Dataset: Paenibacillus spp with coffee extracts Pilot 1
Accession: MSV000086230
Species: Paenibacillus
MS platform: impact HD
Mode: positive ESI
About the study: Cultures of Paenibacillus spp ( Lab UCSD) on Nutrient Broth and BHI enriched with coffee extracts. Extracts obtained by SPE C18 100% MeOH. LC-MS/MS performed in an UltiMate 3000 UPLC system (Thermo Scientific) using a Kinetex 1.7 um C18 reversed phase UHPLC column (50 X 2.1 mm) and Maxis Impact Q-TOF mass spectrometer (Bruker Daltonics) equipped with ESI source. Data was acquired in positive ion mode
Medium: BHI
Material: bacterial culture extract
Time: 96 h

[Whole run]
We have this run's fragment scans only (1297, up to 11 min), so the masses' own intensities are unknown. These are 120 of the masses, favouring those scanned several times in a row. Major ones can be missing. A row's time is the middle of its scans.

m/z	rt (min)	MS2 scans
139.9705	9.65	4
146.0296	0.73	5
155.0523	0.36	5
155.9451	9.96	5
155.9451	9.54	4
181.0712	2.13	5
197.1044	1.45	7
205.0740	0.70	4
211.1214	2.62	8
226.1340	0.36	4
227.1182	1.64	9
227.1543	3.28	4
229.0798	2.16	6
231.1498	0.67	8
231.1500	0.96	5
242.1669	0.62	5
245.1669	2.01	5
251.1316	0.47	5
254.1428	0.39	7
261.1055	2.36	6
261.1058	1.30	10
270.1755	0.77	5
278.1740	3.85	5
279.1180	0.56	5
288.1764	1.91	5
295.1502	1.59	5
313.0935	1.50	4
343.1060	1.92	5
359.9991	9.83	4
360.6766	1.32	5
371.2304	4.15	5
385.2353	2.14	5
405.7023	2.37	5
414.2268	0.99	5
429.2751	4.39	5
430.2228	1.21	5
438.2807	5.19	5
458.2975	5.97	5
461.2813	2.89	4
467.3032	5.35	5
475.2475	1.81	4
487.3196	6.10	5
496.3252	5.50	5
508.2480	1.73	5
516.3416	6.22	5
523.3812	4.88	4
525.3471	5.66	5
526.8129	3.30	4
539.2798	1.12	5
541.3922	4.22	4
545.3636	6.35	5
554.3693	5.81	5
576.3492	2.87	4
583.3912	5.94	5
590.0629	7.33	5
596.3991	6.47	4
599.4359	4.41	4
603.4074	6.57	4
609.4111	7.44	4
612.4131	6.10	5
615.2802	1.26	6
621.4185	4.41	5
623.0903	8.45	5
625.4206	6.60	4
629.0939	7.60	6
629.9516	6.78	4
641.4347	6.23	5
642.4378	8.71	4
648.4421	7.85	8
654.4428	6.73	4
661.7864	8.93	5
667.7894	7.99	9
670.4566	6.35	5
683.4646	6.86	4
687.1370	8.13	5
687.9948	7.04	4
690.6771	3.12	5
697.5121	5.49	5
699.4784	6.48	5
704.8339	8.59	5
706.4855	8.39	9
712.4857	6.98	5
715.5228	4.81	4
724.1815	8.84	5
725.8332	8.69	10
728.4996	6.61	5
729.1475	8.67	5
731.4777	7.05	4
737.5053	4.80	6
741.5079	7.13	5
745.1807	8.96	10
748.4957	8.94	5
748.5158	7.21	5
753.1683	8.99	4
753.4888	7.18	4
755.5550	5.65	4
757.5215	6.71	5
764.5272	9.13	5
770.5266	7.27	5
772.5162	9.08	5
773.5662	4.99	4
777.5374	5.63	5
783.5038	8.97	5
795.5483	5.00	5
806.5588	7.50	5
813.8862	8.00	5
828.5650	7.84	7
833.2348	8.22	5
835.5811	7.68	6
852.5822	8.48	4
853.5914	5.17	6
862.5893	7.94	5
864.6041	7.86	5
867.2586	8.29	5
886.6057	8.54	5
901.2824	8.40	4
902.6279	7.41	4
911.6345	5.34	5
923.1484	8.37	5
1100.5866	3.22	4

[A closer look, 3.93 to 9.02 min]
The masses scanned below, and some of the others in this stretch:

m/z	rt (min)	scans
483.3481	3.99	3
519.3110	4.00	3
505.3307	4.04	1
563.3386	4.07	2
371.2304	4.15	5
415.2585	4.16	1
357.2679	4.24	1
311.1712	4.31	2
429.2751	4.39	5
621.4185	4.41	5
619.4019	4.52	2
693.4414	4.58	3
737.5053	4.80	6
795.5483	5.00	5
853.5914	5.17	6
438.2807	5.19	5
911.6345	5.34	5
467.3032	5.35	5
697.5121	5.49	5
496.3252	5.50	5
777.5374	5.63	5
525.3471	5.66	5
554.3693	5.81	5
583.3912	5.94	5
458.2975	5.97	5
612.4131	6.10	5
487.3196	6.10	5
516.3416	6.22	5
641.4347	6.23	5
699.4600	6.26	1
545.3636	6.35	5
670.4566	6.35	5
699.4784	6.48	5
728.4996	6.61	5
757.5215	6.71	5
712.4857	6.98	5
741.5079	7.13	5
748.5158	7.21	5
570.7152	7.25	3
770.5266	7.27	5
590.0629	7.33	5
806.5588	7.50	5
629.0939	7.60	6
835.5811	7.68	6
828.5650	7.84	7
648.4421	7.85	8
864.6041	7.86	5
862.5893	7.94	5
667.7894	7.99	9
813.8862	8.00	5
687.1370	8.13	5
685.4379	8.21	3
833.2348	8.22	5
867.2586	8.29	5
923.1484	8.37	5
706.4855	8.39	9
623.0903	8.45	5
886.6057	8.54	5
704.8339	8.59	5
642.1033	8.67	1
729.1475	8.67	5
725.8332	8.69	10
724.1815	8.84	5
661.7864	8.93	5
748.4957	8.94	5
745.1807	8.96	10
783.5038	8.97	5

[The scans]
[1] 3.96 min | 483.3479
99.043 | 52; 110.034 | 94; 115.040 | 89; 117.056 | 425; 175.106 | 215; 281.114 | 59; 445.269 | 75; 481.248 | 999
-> Best ion formula, uncertain: C31H47O4+. This scan alone may not settle the call. Much of the strong signal is not assigned to this ion.

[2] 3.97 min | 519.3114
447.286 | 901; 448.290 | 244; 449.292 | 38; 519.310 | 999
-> Best ion formula, uncertain: C31H44NaO5+. This scan alone may not settle the call.
Peak assignments:
447.286 C28H40NaO3+ (loss of C3H4O2)
519.310 C31H44NaO5+ (precursor)

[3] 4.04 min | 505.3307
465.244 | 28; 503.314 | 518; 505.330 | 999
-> Best ion formula, uncertain: C31H46NaO4+. Another ion of the same compound would help confirm this.

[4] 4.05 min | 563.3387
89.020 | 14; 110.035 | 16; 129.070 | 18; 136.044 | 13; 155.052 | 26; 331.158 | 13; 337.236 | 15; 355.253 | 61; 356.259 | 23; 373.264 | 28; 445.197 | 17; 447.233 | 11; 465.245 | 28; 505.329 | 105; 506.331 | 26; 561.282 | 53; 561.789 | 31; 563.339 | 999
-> Low-mass fragments fit 129.070 C10H9+, 110.035 C4H4N3O+.

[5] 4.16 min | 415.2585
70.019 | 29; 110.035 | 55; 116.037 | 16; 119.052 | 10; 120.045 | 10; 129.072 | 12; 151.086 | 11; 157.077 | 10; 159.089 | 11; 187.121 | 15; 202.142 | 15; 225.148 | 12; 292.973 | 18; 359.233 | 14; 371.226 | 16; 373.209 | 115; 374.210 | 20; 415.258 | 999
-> Precursor loses C3H6 to 373.209.

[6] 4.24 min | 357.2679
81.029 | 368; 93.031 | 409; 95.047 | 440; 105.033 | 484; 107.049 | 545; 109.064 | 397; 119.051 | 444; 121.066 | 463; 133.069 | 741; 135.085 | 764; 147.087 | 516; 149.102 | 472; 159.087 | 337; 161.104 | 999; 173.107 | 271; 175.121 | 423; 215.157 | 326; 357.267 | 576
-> Low-mass fragments fit 107.049 C7H7O+.

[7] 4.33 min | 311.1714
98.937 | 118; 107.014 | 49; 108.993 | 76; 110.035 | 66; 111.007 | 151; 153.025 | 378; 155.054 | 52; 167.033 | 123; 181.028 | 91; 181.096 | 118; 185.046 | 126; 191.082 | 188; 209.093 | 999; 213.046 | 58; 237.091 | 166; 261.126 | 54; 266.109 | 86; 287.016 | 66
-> Low-mass fragments fit 111.007 C5H3O3+, 110.035 C4H4N3O+.

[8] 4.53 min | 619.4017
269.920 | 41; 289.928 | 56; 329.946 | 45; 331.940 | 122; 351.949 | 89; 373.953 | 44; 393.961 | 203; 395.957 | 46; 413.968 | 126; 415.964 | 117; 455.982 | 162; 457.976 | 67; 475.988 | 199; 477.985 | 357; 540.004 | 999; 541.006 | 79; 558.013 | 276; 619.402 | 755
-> Best ion formula, uncertain: C39H55O6+. This spectrum alone may not be enough to confirm it. Much of the strong signal is not assigned to this ion.

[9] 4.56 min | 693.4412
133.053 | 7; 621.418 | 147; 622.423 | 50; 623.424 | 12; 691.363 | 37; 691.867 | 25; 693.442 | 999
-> Tentatively CCCCCCCCCCOCCOCCOCCOCCOCCOCCOCCOCCOCCOCCOCCC(=O)O or a related isomer (C33H66O13, [M+Na]+).

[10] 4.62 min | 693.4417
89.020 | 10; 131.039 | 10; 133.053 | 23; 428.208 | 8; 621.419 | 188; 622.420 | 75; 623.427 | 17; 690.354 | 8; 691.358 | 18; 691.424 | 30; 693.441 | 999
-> Tentatively CCCCCCCCCCOCCOCCOCCOCCOCCOCCOCCOCCOCCOCCOCCC(=O)O or a related isomer (C33H66O13, [M+Na]+).

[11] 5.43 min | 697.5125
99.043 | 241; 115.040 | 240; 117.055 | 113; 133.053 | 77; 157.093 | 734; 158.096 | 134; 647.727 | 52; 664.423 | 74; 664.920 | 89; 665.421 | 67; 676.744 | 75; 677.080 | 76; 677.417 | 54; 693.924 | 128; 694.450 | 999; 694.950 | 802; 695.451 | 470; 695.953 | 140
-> Low-mass fragments fit 117.055 C5H9O3+, 115.040 C5H7O3+.

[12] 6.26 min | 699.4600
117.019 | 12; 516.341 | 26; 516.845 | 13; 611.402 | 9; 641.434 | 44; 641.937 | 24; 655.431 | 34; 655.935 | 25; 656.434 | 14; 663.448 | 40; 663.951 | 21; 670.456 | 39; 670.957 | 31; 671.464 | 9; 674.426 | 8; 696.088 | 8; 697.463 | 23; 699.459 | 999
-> Precursor loses CO to 671.464.

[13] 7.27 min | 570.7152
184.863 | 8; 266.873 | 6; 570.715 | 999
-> Likely inorganic or metal-containing ion. This scan alone may not settle the call.

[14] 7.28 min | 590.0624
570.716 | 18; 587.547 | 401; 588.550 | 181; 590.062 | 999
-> Likely inorganic or metal-containing ion. This scan alone may not settle the call.

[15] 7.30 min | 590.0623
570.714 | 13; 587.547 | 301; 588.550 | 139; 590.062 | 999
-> Likely inorganic or metal-containing ion. This scan alone may not settle the call.

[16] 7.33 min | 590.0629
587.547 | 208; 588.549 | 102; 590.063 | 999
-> Likely inorganic or metal-containing ion.

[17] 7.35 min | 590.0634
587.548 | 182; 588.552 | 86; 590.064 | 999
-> Likely inorganic or metal-containing ion. This scan alone may not settle the call.

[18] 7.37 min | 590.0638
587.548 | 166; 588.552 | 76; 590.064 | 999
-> Likely inorganic or metal-containing ion. This scan alone may not settle the call.

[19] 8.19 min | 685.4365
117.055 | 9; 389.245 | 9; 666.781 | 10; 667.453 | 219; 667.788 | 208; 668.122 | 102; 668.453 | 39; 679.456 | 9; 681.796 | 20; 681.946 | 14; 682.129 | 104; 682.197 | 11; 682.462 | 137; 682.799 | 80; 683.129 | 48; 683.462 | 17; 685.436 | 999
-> Best ion formula, uncertain: C42H63NaO4P+. Another ion of the same compound would help confirm this.

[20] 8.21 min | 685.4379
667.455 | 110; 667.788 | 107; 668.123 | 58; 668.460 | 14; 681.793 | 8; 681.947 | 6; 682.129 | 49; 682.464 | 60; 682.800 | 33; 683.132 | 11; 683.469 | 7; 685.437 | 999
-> Best ion formula, uncertain: C42H63NaO4P+. Another ion of the same compound would help confirm this.

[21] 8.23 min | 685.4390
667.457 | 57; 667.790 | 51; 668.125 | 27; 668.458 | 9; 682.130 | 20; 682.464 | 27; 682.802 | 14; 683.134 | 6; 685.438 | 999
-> Best ion formula, uncertain: C42H63NaO4P+. Another ion of the same compound would help confirm this.

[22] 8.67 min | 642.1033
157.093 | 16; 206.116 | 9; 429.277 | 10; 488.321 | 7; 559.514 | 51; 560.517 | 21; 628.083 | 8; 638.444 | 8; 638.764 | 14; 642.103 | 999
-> Likely inorganic or metal-containing ion.

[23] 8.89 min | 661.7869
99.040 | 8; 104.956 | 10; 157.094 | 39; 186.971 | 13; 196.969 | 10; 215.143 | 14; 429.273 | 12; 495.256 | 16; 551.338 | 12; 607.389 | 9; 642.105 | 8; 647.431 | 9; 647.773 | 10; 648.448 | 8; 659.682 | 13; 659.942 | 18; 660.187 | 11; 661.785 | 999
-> Likely inorganic or metal-containing ion. This scan alone may not settle the call.

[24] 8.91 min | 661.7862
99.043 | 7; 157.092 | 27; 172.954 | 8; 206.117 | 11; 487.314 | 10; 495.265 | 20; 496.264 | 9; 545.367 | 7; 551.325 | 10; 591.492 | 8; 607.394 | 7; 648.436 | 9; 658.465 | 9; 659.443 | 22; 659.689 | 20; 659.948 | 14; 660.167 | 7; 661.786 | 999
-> Likely inorganic or metal-containing ion. This scan alone may not settle the call.

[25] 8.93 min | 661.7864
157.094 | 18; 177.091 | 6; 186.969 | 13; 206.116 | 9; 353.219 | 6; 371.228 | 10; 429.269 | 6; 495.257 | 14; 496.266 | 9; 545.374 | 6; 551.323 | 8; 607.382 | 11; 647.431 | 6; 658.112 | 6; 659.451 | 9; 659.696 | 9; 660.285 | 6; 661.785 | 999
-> Likely inorganic or metal-containing ion. This scan alone may not settle the call.

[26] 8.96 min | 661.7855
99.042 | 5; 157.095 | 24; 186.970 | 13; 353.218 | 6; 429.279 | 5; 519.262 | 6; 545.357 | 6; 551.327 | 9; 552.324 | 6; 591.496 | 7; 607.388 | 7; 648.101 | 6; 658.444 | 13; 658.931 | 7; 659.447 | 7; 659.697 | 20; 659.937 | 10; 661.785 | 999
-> Likely inorganic or metal-containing ion. This scan alone may not settle the call.

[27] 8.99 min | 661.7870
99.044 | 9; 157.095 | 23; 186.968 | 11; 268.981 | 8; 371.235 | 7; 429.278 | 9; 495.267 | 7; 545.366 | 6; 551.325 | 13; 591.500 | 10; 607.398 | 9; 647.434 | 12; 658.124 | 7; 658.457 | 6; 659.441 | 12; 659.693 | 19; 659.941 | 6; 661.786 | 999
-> Likely inorganic or metal-containing ion. This scan alone may not settle the call.

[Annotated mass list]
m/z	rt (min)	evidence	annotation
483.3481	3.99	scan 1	tentatively C31H47O4+ (the spectrum may be mixed)
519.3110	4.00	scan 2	tentatively C31H44NaO5+
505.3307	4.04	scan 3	tentatively C31H46NaO4+
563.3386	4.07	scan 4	no label
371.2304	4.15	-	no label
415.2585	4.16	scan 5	no label
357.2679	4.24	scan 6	no label
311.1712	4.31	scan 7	no label
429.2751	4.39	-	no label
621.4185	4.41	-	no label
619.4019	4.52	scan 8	tentatively C39H55O6+ (the spectrum may be mixed)
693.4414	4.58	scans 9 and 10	tentatively CCCCCCCCCCOCCOCCOCCOCCOCCOCCOCCOCCOCCOCCOCCC(=O)O or an isomer, C33H66O13 [M+Na]+, usually a lab contaminant
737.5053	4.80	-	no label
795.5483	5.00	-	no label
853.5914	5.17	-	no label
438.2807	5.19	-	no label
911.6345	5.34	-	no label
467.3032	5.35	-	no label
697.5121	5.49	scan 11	no label
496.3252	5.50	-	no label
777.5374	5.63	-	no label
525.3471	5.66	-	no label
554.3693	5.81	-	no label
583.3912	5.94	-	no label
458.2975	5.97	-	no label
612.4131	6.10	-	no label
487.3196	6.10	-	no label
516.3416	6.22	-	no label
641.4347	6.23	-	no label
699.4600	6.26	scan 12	no label
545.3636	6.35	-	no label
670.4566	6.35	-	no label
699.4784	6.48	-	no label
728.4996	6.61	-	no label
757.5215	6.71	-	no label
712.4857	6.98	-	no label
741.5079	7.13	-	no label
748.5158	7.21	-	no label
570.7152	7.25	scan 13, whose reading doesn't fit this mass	no label
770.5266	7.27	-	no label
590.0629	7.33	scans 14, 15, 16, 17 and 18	probably an inorganic or metal-containing ion
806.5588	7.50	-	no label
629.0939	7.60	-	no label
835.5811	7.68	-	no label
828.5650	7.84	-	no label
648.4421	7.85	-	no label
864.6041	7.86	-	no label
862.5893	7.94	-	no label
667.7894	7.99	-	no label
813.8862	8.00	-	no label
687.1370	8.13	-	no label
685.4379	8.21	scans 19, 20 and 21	tentatively C42H63NaO4P+
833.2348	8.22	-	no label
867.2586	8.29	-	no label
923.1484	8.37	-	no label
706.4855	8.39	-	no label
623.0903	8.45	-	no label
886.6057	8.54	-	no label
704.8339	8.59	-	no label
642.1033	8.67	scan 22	probably an inorganic or metal-containing ion
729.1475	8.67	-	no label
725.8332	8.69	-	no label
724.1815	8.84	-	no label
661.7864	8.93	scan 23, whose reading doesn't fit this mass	no label
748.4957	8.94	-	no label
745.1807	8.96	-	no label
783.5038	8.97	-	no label